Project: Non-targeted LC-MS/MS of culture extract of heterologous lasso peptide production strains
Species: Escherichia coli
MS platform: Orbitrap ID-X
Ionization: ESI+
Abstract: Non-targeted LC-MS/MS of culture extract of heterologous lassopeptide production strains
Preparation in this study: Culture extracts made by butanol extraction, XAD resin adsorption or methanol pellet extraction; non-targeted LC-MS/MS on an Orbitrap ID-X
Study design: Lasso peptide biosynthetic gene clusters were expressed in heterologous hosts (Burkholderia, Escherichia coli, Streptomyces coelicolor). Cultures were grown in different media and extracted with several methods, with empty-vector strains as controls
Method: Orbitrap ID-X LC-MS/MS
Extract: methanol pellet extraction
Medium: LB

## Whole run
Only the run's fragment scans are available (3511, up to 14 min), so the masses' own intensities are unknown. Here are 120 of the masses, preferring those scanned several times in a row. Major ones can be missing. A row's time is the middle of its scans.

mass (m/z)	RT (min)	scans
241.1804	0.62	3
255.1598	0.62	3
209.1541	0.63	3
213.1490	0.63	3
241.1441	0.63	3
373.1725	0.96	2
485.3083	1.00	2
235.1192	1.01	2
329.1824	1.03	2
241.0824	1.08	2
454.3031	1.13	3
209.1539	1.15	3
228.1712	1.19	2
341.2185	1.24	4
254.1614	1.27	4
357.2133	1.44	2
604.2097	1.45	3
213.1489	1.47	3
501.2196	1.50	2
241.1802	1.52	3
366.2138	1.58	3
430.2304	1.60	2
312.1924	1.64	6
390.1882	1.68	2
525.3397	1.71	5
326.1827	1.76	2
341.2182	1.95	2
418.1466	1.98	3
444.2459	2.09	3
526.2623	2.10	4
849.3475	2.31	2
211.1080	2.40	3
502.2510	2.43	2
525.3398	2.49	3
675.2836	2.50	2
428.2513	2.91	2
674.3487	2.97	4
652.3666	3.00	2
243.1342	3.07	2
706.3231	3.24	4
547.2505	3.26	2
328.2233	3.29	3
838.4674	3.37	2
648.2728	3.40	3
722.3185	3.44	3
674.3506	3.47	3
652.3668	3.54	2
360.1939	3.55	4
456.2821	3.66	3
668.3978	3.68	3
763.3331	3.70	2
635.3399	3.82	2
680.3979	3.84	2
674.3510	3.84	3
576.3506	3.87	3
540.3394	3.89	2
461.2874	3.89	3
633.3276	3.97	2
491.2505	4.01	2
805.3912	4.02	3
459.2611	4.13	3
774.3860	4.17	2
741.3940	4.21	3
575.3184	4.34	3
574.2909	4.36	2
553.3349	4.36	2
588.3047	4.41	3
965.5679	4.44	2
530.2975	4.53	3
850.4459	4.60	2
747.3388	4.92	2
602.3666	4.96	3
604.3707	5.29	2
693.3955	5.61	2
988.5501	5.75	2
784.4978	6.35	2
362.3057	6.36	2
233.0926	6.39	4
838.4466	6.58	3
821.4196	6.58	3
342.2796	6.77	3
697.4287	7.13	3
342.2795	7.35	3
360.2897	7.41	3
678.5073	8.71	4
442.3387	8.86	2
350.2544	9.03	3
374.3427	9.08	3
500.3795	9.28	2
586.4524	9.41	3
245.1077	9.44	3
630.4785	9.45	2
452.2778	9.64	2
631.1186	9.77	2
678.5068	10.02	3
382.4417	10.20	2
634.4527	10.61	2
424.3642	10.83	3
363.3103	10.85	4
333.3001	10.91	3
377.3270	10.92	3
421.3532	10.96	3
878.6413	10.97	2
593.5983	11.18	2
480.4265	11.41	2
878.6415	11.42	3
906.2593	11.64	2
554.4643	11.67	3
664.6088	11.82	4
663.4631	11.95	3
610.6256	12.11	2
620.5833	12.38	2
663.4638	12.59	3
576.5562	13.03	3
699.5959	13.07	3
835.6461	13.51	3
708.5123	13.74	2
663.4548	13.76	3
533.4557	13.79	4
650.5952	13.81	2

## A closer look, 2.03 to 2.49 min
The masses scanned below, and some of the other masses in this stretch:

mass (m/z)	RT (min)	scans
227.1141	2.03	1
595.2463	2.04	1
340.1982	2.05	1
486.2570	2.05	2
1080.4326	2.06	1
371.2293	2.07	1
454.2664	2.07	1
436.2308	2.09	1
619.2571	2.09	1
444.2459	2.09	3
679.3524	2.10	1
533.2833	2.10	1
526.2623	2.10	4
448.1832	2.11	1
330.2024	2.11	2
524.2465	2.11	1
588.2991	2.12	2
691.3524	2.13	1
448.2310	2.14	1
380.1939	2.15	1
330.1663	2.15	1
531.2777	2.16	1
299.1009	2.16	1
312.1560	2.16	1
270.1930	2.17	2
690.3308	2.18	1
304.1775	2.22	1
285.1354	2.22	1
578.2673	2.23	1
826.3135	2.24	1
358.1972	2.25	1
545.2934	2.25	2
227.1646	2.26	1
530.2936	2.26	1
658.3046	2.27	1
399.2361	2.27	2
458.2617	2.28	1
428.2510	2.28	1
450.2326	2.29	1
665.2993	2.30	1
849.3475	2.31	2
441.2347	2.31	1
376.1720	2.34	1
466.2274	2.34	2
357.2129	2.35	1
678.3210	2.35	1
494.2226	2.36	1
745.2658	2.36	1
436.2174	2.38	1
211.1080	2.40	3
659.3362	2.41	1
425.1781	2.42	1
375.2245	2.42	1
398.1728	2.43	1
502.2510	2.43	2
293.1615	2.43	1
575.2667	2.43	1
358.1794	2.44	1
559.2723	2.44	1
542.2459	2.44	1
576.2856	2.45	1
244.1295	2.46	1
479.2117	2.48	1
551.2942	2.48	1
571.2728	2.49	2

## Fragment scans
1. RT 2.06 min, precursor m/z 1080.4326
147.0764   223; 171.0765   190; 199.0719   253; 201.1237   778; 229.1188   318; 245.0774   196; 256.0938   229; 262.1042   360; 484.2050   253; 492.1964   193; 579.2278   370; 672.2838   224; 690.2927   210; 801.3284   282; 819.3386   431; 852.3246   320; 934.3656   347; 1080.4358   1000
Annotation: Low-mass fragments fit 171.0765 C7H11N2O3+, 147.0764 C5H11N2O3+.

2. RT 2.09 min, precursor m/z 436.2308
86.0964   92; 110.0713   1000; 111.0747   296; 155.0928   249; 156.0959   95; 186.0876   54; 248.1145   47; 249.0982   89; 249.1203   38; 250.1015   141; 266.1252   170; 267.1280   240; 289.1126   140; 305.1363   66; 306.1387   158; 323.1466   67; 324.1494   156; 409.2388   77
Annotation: Tentative composition C19H30N7O5+.
Peak assignments:
- m/z 86.0964 C5H12N+
- m/z 110.0713 C5H8N3+
- m/z 155.0928 C6H11N4O+
- m/z 186.0876 C7H12N3O3+
- m/z 248.1145 C11H14N5O2+
- m/z 249.0982 C11H13N4O3+
- m/z 266.1252 C11H16N5O3+
- m/z 289.1126 C8H15N7O5+•
- m/z 305.1363 C13H17N6O3+
- m/z 323.1466 C13H19N6O4+

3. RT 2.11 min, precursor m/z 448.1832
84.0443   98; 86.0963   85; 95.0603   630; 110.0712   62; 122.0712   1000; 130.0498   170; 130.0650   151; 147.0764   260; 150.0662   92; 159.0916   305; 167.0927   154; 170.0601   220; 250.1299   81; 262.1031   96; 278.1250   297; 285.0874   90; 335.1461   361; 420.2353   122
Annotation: [M+H]+ of C20H25N5O7; a weak lead is NC(=O)CCC(NC(=O)C(CC(=O)O)NC(=O)C(N)Cc1c[nH]c2ccccc12)C(=O)O or something close to it.
Peak assignments:
- m/z 84.0443 C4H6NO+
- m/z 86.0963 C5H12N+
- m/z 95.0603 C5H7N2+
- m/z 110.0712 C5H8N3+
- m/z 122.0712 C6H8N3+
- m/z 130.0498 C5H8NO3+
- m/z 130.0650 C9H8N+
- m/z 147.0764 C5H11N2O3+
- m/z 150.0662 C7H8N3O+
- m/z 159.0916 C10H11N2+
- m/z 167.0927 C7H11N4O+
- m/z 170.0601 C11H8NO+
- m/z 250.1299 C11H16N5O2+
- m/z 262.1031 C9H16N3O6+
- m/z 278.1250 C12H16N5O3+
- m/z 285.0874 C15H13N2O4+
- m/z 335.1461 C16H21N3O5+•
Chance of each structure for C20H25N5O7 [M+H]+:
- NC(=O)CCC(NC(=O)C(CC(=O)O)NC(=O)C(N)Cc1c[nH]c2ccccc12)C(=O)O (19%)
- something else (81%)

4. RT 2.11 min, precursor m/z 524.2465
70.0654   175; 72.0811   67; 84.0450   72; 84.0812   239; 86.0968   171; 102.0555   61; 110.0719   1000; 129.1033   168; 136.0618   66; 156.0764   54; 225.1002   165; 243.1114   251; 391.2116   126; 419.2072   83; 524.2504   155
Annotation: Low-mass fragments fit 156.0764 C6H10N3O2+, 136.0618 C5H6N5+, 102.0555 C4H8NO2+, 86.0968 C5H12N+, 84.0812 C5H10N+, 84.0450 C4H6NO+, 72.0811 C4H10N+, 70.0654 C4H8N+. Often a marker: 86.0968 (leucine or isoleucine immonium), 84.0812 (lysine or pipecolate immonium), 70.0654 (proline immonium); isomers are possible.

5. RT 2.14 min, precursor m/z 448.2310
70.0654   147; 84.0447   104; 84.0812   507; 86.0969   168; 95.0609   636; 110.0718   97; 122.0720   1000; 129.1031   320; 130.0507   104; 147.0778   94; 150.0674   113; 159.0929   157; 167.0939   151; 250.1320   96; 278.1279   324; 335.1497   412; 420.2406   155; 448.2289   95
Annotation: Low-mass fragments fit 95.0609 C5H7N2+, 86.0969 C5H12N+, 84.0812 C5H10N+, 84.0447 C4H6NO+, 70.0654 C4H8N+. Often a marker: 86.0969 (leucine or isoleucine immonium), 84.0812 (lysine or pipecolate immonium); isomers are possible.

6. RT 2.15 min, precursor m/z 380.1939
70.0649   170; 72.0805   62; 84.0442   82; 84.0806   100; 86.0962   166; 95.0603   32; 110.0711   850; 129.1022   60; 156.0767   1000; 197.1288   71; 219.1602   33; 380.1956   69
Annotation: Tentative composition C17H26N5O5+.
Peak assignments:
- m/z 70.0649 C4H8N+
- m/z 72.0805 C4H10N+
- m/z 84.0442 C4H6NO+
- m/z 84.0806 C5H10N+
- m/z 86.0962 C5H12N+
- m/z 110.0711 C5H8N3+
- m/z 129.1022 C6H13N2O+
- m/z 156.0767 C6H10N3O2+
- m/z 197.1288 C10H17N2O2+
- m/z 380.1956 C17H26N5O5+ precursor

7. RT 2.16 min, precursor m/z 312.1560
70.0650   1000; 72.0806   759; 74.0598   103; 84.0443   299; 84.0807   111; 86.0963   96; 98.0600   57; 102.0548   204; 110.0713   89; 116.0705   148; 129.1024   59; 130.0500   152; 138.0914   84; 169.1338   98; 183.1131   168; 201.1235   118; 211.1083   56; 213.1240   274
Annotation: Tentative composition C14H22N3O5+.
Peak assignments:
- m/z 70.0650 C4H8N+
- m/z 72.0806 C4H10N+
- m/z 74.0598 C3H8NO+
- m/z 84.0443 C4H6NO+
- m/z 84.0807 C5H10N+
- m/z 86.0963 C5H12N+
- m/z 98.0600 C5H8NO+
- m/z 102.0548 C4H8NO2+
- m/z 110.0713 C5H8N3+
- m/z 116.0705 C5H10NO2+
- m/z 129.1024 C6H13N2O+
- m/z 130.0500 C5H8NO3+
- m/z 138.0914 C8H12NO+
- m/z 169.1338 C9H17N2O+
- m/z 183.1131 C9H15N2O2+
- m/z 201.1235 C9H17N2O3+
- m/z 211.1083 C10H15N2O3+
- m/z 213.1240 C10H17N2O3+ (C4H5NO2 lost)

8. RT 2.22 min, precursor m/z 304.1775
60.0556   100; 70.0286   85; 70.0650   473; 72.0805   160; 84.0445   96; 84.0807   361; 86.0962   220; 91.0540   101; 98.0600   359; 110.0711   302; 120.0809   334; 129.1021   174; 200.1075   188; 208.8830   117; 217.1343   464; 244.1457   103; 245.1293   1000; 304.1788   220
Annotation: [M+H]+ of C15H21N5O2; a weak lead is N=C(N)NCCCC1NC(=O)C(Cc2ccccc2)NC1=O or something close to it.
Peak assignments:
- m/z 70.0286 C3H4NO+
- m/z 70.0650 C4H8N+
- m/z 72.0805 C4H10N+
- m/z 84.0445 C4H6NO+
- m/z 84.0807 C5H10N+
- m/z 86.0962 C5H12N+
- m/z 91.0540 C7H7+
- m/z 98.0600 C5H8NO+
- m/z 110.0711 C5H8N3+
- m/z 120.0809 C8H10N+
- m/z 129.1021 C6H13N2O+
- m/z 200.1075 C13H14NO+
- m/z 217.1343 C13H17N2O+ (C2H5N3O lost)
- m/z 245.1293 C14H17N2O2+ (CH5N3 lost)
- m/z 304.1788 C15H22N5O2+ precursor

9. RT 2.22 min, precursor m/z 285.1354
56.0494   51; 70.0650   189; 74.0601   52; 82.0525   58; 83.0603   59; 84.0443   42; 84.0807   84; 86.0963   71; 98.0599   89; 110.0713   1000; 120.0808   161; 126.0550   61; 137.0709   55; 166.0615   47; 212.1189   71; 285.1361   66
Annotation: Tentative composition C15H17N4O2+.
Peak assignments:
- m/z 56.0494 C3H6N+
- m/z 70.0650 C4H8N+
- m/z 74.0601 C3H8NO+
- m/z 83.0603 C4H7N2+
- m/z 84.0443 C4H6NO+
- m/z 84.0807 C5H10N+
- m/z 86.0963 C5H12N+
- m/z 98.0599 C5H8NO+
- m/z 110.0713 C5H8N3+
- m/z 120.0808 C8H10N+
- m/z 126.0550 C6H8NO2+
- m/z 137.0709 C7H9N2O+
- m/z 166.0615 C7H8N3O2+
- m/z 212.1189 C13H14N3+ (C2H3NO2 lost)
- m/z 285.1361 C15H17N4O2+ precursor
Chance of each structure:
- CYCLO(-HIS-PHE), O=C1NC(Cc2cnc[nH]2)C(=O)NC1Cc1ccccc1 as [M+H]+ (26%)
- Phe-his, NC(Cc1ccccc1)C(=O)NC(Cc1cnc[nH]1)C(=O)O as [M+H-H2O]+ (24%)
- something else (50%)

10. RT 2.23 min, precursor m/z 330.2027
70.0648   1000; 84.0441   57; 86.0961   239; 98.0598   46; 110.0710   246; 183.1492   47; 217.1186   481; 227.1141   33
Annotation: [M+H]+ of C15H27N3O5; a weak lead is Ile-Pro-Thr, CCC(C)C(N)C(=O)N1CCCC1C(=O)NC(C(=O)O)C(C)O or something close to it.
Peak assignments:
- m/z 70.0648 C4H8N+
- m/z 84.0441 C4H6NO+
- m/z 86.0961 C5H12N+
- m/z 98.0598 C5H8NO+
- m/z 110.0710 C5H8N3+
- m/z 183.1492 C10H19N2O+
- m/z 217.1186 C9H17N2O4+

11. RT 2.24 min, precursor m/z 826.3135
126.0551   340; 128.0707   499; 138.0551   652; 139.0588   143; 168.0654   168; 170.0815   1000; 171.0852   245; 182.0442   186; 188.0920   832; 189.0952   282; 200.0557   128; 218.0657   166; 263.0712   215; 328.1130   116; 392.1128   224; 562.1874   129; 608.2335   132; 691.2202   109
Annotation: Tentative composition C38H52NO19+.
Peak assignments:
- m/z 126.0551 C6H8NO2+
- m/z 128.0707 C6H10NO2+
- m/z 138.0551 C7H8NO2+
- m/z 168.0654 C8H10NO3+
- m/z 170.0815 C8H12NO3+
- m/z 182.0442 C8H8NO4+
- m/z 188.0920 C8H14NO4+
- m/z 200.0557 C8H10NO5+
- m/z 218.0657 C8H12NO6+
- m/z 263.0712 C17H11O3+
- m/z 328.1130 C25H14N+
- m/z 392.1128 C22H18NO6+
- m/z 562.1874 C24H34O15+•
- m/z 608.2335 C29H38NO13+
- m/z 691.2202 C33H39O16+

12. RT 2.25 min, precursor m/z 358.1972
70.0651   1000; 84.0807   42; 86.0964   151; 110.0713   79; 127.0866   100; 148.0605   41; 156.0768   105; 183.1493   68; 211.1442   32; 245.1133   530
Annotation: [M+H]+ of C16H27N3O6; a weak lead is Ile-Pro-Glu, CCC(C)C(N)C(=O)N1CCCC1C(=O)NC(CCC(=O)O)C(=O)O or something close to it.
Peak assignments:
- m/z 70.0651 C4H8N+
- m/z 84.0807 C5H10N+
- m/z 86.0964 C5H12N+
- m/z 110.0713 C5H8N3+
- m/z 127.0866 C6H11N2O+
- m/z 148.0605 C5H10NO4+
- m/z 156.0768 C6H10N3O2+
- m/z 183.1493 C10H19N2O+
- m/z 245.1133 C10H17N2O5+
Chance of each structure for C16H27N3O6 [M+H]+:
- Ile-Pro-Glu, CCC(C)C(N)C(=O)N1CCCC1C(=O)NC(CCC(=O)O)C(=O)O (13%)
- Leu-Pro-Glu, CC(C)CC(N)C(=O)N1CCCC1C(=O)NC(CCC(=O)O)C(=O)O (10%)
- something else (77%)

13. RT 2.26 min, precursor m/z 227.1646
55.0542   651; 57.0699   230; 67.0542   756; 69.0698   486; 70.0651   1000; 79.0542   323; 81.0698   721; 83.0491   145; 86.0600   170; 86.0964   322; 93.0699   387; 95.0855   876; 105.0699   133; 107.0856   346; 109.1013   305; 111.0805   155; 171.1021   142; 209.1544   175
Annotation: Neutral losses: H2O to 209.1544, C4H8 to 171.1021. Low-mass fragments fit 171.1021 C9H15O3+, 111.0805 C7H11O+, 109.1013 C8H13+, 107.0856 C8H11+, 95.0855 C7H11+, 93.0699 C7H9+, 83.0491 C5H7O+, 81.0698 C6H9+, 79.0542 C6H7+, 69.0698 C5H9+, 67.0542 C5H7+, 57.0699 C4H9+, 55.0542 C4H7+.

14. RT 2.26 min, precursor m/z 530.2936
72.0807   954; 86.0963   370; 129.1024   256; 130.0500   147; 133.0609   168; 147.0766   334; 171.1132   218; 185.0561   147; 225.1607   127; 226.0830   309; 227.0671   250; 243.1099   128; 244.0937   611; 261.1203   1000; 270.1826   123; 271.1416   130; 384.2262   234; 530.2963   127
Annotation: [M+H]+ of C22H39N7O8; a weak lead is CCC(C)C(N)C(=O)NCC(=O)NC(C(=O)NC(CC(N)=O)C(=O)NC(CCC(N)=O)C(=O)O)C(C)C or something close to it. Class: Polypeptides.
Peak assignments:
- m/z 72.0807 C4H10N+
- m/z 86.0963 C5H12N+
- m/z 129.1024 C6H13N2O+
- m/z 130.0500 C5H8NO3+
- m/z 133.0609 C4H9N2O3+
- m/z 147.0766 C5H11N2O3+
- m/z 171.1132 C8H15N2O2+
- m/z 243.1099 C11H17NO5+•
- m/z 244.0937 C10H10N7O+
- m/z 530.2963 C22H40N7O8+ precursor
Chance of each structure for C22H39N7O8 [M+H]+:
- CCC(C)C(N)C(=O)NCC(=O)NC(C(=O)NC(CC(N)=O)C(=O)NC(CCC(N)=O)C(=O)O)C(C)C (11%)
- CC(C)CC(N)C(=O)NCC(=O)NC(C(=O)NC(CC(N)=O)C(=O)NC(CCC(N)=O)C(=O)O)C(C)C (in silico) (3%)
- something else (86%)

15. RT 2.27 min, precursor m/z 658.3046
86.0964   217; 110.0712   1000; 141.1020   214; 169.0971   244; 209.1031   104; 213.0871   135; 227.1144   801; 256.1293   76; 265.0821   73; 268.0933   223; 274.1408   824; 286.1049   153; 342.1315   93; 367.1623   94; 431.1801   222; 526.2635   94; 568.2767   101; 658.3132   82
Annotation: Tentative composition C27H44N7O12+. A better scan would help confirm this.
Peak assignments:
- m/z 86.0964 C5H12N+
- m/z 110.0712 C5H8N3+
- m/z 141.1020 C7H13N2O+
- m/z 169.0971 C8H13N2O2+
- m/z 209.1031 C9H13N4O2+
- m/z 213.0871 C9H13N2O4+
- m/z 227.1144 C9H15N4O3+
- m/z 274.1408 C12H16N7O+
- m/z 286.1049 C12H12N7O2+
- m/z 342.1315 C15H16N7O3+
- m/z 431.1801 C22H27N2O7+

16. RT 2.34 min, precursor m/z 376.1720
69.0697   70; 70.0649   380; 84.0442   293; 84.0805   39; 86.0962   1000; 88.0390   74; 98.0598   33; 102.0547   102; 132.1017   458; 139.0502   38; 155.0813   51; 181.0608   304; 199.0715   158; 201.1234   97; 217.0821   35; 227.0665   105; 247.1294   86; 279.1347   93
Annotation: [M+H]+ of C15H25N3O8; a weak lead is Glu-Asp-Ile, CCC(C)C(NC(=O)C(CC(=O)O)NC(=O)C(N)CCC(=O)O)C(=O)O or something close to it.
Peak assignments:
- m/z 69.0697 C5H9+
- m/z 70.0649 C4H8N+
- m/z 84.0442 C4H6NO+
- m/z 86.0962 C5H12N+
- m/z 88.0390 C3H6NO2+
- m/z 102.0547 C4H8NO2+
- m/z 132.1017 C6H14NO2+
- m/z 155.0813 C7H11N2O2+
- m/z 181.0608 C8H9N2O3+
- m/z 199.0715 C8H11N2O4+
- m/z 201.1234 C9H17N2O3+
- m/z 227.0665 C9H11N2O5+
- m/z 247.1294 C10H19N2O5+
- m/z 279.1347 C14H19N2O4+
Chance of each structure for C15H25N3O8 [M+H]+:
- Glu-Asp-Ile, CCC(C)C(NC(=O)C(CC(=O)O)NC(=O)C(N)CCC(=O)O)C(=O)O (27%)
- Glu-Asp-Leu, CC(C)CC(NC(=O)C(CC(=O)O)NC(=O)C(N)CCC(=O)O)C(=O)O (8%)
- something else (65%)

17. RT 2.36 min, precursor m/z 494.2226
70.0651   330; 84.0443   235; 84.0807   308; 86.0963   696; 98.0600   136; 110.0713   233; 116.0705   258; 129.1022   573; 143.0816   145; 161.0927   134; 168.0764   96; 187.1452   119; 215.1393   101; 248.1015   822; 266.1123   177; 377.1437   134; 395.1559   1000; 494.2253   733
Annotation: Low-mass fragments fit 168.0764 C7H10N3O2+, 143.0816 C6H11N2O2+, 129.1022 C6H13N2O+, 116.0705 C5H10NO2+, 110.0713 C5H8N3+, 98.0600 C5H8NO+, 86.0963 C5H12N+, 84.0807 C5H10N+, 84.0443 C4H6NO+, 70.0651 C4H8N+. Often a marker: 110.0713 (histidine immonium), 86.0963 (leucine or isoleucine immonium), 84.0807 (lysine or pipecolate immonium); isomers are possible.

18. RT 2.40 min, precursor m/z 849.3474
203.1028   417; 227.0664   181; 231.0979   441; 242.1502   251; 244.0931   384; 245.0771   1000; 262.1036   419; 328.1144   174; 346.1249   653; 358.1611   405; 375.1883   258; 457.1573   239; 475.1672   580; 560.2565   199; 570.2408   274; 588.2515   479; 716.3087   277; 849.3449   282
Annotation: Tentative composition C33H53N8O18+.
Peak assignments:
- m/z 203.1028 C8H15N2O4+
- m/z 227.0664 C9H11N2O5+
- m/z 242.1502 C11H20N3O3+
- m/z 849.3449 C33H53N8O18+ precursor

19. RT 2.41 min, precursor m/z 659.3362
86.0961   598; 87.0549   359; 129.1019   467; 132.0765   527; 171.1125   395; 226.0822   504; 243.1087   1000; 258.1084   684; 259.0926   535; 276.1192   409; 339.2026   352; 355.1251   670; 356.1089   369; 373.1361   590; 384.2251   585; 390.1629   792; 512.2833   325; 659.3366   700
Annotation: Ion C27H47N8O11+, likely [M+H]+ of C27H46N8O11; structure open.
Peak assignments:
- m/z 86.0961 C5H12N+
- m/z 87.0549 C3H7N2O+
- m/z 129.1019 C6H13N2O+
- m/z 132.0765 C4H10N3O2+
- m/z 171.1125 C8H15N2O2+
- m/z 226.0822 C9H12N3O4+
- m/z 243.1087 C9H15N4O4+
- m/z 258.1084 C10H16N3O5+
- m/z 373.1361 C14H21N4O8+
- m/z 659.3366 C27H47N8O11+ precursor
Chance of each structure for C27H46N8O11 [M+H]+:
- CCC(C)C(N)C(=O)NCC(=O)NC(C(=O)NC(CC(N)=O)C(=O)NC(CCC(N)=O)C(=O)NC(CCC(=O)O)C(=O)O)C(C)C (in silico) (16%)
- something else (84%)

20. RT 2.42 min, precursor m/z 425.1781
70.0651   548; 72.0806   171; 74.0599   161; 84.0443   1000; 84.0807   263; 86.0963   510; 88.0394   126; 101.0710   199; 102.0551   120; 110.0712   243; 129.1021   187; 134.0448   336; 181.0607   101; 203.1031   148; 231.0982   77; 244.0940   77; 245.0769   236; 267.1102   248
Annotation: Formula candidates: C16H29N2O11+ 0.20. Neutral losses: C12H20O10 to 101.0710. Low-mass fragments fit 129.1021 C6H13N2O+, 110.0712 C5H8N3+, 102.0551 C4H8NO2+, 101.0710 C4H9N2O+, 88.0394 C3H6NO2+, 86.0963 C5H12N+, 84.0807 C5H10N+, 84.0443 C4H6NO+, 74.0599 C3H8NO+, 72.0806 C4H10N+, 70.0651 C4H8N+. Often a marker: 110.0712 (histidine immonium), 86.0963 (leucine or isoleucine immonium), 84.0807 (lysine or pipecolate immonium); isomers are possible.

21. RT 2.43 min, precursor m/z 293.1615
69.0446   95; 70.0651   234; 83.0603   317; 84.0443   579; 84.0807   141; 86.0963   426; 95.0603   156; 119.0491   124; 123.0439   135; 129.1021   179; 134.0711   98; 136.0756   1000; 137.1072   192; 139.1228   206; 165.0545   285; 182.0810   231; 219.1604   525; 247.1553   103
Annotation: Ion formula C14H21N4O3+; adduct and structure open. A better scan would help confirm this.
Peak assignments:
- m/z 69.0446 C3H5N2+
- m/z 70.0651 C4H8N+
- m/z 83.0603 C4H7N2+
- m/z 84.0443 C4H6NO+
- m/z 84.0807 C5H10N+
- m/z 86.0963 C5H12N+
- m/z 95.0603 C5H7N2+
- m/z 119.0491 C8H7O+
- m/z 123.0439 C7H7O2+
- m/z 129.1021 C6H13N2O+
- m/z 134.0711 C7H8N3+
- m/z 136.0756 C8H10NO+
- m/z 137.1072 C8H13N2+
- m/z 139.1228 C8H15N2+
- m/z 165.0545 C9H9O3+
- m/z 182.0810 C9H12NO3+
- m/z 219.1604 C12H19N4+ (C2H2O3 lost)
- m/z 247.1553 C13H19N4O+ (CH2O2 lost)

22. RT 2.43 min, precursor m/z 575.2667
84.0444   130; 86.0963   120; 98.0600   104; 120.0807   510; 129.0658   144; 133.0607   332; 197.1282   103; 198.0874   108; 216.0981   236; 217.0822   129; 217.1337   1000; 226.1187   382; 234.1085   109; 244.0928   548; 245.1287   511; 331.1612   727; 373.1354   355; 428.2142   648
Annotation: Low-mass fragments fit 129.0658 C5H9N2O2+, 120.0807 C8H10N+, 98.0600 C5H8NO+, 86.0963 C5H12N+, 84.0444 C4H6NO+. Often a marker: 120.0807 (phenylalanine immonium); isomers are possible.

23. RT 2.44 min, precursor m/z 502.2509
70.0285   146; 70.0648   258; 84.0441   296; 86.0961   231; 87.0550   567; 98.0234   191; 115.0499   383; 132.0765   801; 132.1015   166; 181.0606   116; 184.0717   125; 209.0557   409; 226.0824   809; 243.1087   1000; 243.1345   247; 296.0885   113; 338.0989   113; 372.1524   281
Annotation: Ion C21H36N5O9+, likely [M+H]+ of C21H35N5O9; structure open. A better scan would help confirm this.
Peak assignments:
- m/z 70.0285 C3H4NO+
- m/z 70.0648 C4H8N+
- m/z 84.0441 C4H6NO+
- m/z 86.0961 C5H12N+
- m/z 87.0550 C3H7N2O+
- m/z 98.0234 C4H4NO2+
- m/z 115.0499 C4H7N2O2+
- m/z 132.0765 C4H10N3O2+
- m/z 132.1015 C6H14NO2+
- m/z 181.0606 C8H9N2O3+
- m/z 184.0717 C7H10N3O3+
- m/z 209.0557 C9H9N2O4+
- m/z 226.0824 C9H12N3O4+
- m/z 243.1087 C9H15N4O4+
- m/z 243.1345 C11H19N2O4+
- m/z 296.0885 C12H14N3O6+
- m/z 338.0989 C16H18O8+•

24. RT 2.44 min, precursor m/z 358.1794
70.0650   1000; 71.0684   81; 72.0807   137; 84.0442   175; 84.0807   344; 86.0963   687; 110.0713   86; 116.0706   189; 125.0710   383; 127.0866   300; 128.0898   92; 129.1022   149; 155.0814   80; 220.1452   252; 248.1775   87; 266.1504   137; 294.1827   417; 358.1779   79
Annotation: Tentative composition C16H28N3O4S+. This ion alone may not settle the call.
Peak assignments:
- m/z 70.0650 C4H8N+
- m/z 72.0807 C4H10N+
- m/z 84.0442 C4H6NO+
- m/z 84.0807 C5H10N+
- m/z 86.0963 C5H12N+
- m/z 110.0713 C5H8N3+
- m/z 116.0706 C5H10NO2+
- m/z 125.0710 C6H9N2O+
- m/z 127.0866 C6H11N2O+
- m/z 129.1022 C6H13N2O+
- m/z 155.0814 C7H11N2O2+
- m/z 266.1504 C13H20N3O3+ (C3H8OS lost)
- m/z 358.1779 C16H28N3O4S+ precursor

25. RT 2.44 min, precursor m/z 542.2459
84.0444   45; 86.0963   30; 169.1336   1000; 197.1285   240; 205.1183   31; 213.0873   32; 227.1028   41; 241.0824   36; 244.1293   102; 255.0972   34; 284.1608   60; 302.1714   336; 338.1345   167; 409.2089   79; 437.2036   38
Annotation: Ion C23H36N5O10+, likely [M+H]+ of C23H35N5O10; structure open.
Peak assignments:
- m/z 84.0444 C4H6NO+
- m/z 169.1336 C9H17N2O+
- m/z 197.1285 C10H17N2O2+
- m/z 227.1028 C10H15N2O4+
- m/z 244.1293 C10H18N3O4+
- m/z 284.1608 C13H22N3O4+
- m/z 302.1714 C13H24N3O5+
- m/z 338.1345 C15H20N3O6+
- m/z 409.2089 C19H29N4O6+
Chance of each structure for C23H35N5O10 [M+H]+:
- CC(C)C(NC(=O)C1CCCN1C(=O)C(CCC(=O)O)NC(=O)C1CCC(=O)N1)C(=O)NC(CO)C(=O)O (in silico) (10%)
- something else (90%)

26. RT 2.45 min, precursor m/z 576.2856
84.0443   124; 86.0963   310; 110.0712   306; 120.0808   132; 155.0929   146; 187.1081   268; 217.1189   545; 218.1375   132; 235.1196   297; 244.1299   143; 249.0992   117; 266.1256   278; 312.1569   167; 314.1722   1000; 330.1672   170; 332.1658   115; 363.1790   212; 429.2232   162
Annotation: [M+H]+ of C27H38N6O8; a weak lead is NC(=O)CCC(NC(=O)C1CCCN1C(=O)C1CCCN1C(=O)C(N)Cc1ccccc1)C(=O)NC(CO)C(=O)O or something close to it. Class: Polypeptides. What was isolated is the M+1 isotope of that ion.

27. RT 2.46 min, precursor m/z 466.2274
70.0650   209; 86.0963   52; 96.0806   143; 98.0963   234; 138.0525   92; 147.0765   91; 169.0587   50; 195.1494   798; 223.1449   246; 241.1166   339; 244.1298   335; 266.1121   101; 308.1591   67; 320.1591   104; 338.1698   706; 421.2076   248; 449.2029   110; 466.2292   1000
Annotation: Ion C19H33N5NaO7+, likely [M+Na]+ of C19H33N5O7; structure open. A better scan would help confirm this.
Peak assignments:
- m/z 70.0650 C4H8N+
- m/z 86.0963 C5H12N+
- m/z 96.0806 C6H10N+
- m/z 98.0963 C6H12N+
- m/z 138.0525 C5H9NNaO2+
- m/z 147.0765 C5H11N2O3+
- m/z 169.0587 C5H10N2NaO3+
- m/z 195.1494 C11H19N2O+
- m/z 466.2292 C19H33N5NaO7+ precursor

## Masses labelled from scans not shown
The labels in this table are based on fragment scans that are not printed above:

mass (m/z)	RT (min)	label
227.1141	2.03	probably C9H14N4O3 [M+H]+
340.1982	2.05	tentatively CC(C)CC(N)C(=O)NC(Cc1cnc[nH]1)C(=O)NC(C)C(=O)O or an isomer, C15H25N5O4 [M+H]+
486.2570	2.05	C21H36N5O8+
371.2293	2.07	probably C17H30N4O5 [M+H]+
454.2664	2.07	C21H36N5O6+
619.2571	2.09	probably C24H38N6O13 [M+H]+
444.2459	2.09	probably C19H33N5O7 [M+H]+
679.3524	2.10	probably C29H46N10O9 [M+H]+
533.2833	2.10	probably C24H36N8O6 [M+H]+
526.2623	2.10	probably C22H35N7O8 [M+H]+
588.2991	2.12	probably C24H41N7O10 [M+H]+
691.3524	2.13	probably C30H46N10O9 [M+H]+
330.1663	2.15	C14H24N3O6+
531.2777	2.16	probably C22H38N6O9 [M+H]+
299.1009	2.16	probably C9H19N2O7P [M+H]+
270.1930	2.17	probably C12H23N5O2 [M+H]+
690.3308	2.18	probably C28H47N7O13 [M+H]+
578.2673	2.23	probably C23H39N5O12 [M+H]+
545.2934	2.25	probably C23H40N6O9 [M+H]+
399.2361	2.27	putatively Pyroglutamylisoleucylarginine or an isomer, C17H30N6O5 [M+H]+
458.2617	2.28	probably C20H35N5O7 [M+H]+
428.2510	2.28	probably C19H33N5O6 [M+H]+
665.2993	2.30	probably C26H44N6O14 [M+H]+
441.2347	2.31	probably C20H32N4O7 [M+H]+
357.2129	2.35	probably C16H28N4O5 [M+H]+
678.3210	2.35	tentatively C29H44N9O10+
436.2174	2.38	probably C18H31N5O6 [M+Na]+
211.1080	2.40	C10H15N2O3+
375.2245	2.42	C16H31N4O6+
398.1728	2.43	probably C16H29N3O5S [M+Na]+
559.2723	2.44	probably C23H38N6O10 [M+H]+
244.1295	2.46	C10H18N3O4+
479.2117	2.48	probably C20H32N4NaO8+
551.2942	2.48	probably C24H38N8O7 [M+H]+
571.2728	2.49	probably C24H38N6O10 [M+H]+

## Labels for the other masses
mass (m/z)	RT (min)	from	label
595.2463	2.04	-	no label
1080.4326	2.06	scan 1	no label
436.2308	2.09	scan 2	tentatively C19H30N7O5+
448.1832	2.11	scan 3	tentatively NC(=O)CCC(NC(=O)C(CC(=O)O)NC(=O)C(N)Cc1c[nH]c2ccccc12)C(=O)O or an isomer, C20H25N5O7 [M+H]+
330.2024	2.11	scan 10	tentatively Ile-Pro-Thr or an isomer, C15H27N3O5 [M+H]+
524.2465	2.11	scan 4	no label
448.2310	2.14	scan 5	no label
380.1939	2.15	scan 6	tentatively C17H26N5O5+
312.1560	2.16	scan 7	tentatively C14H22N3O5+
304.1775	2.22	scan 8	tentatively N=C(N)NCCCC1NC(=O)C(Cc2ccccc2)NC1=O or an isomer, C15H21N5O2 [M+H]+
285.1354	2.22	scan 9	tentatively C15H17N4O2+
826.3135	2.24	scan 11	tentatively C38H52NO19+
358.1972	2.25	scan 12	tentatively Ile-Pro-Glu or an isomer, C16H27N3O6 [M+H]+
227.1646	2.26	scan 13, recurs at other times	no label (perhaps background, or a peak's tail)
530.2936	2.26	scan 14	tentatively CCC(C)C(N)C(=O)NCC(=O)NC(C(=O)NC(CC(N)=O)C(=O)NC(CCC(N)=O)C(=O)O)C(C)C or an isomer, C22H39N7O8 [M+H]+
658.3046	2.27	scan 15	tentatively C27H44N7O12+
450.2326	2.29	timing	probably [M+Na]+ of the molecule that gives 428.2510 (C19H33N5O6)
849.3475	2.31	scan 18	tentatively C33H53N8O18+
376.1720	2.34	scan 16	tentatively Glu-Asp-Ile or an isomer, C15H25N3O8 [M+H]+
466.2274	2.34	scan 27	probably C19H33N5O7 [M+Na]+
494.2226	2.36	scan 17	no label
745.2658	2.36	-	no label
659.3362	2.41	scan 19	probably C27H46N8O11 [M+H]+
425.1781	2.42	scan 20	no label
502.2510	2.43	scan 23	probably C21H35N5O9 [M+H]+
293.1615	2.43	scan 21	probably C14H21N4O3+
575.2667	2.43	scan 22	no label
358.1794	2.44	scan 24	tentatively C16H28N3O4S+
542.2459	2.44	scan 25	probably C23H35N5O10 [M+H]+
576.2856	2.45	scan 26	perhaps an isotope peak of C27H39N6O8+

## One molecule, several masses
- At 2.28 min, 2 masses probably come from one molecule, C19H33N5O6: 428.2510 [M+H]+ and 450.2326 [M+Na]+.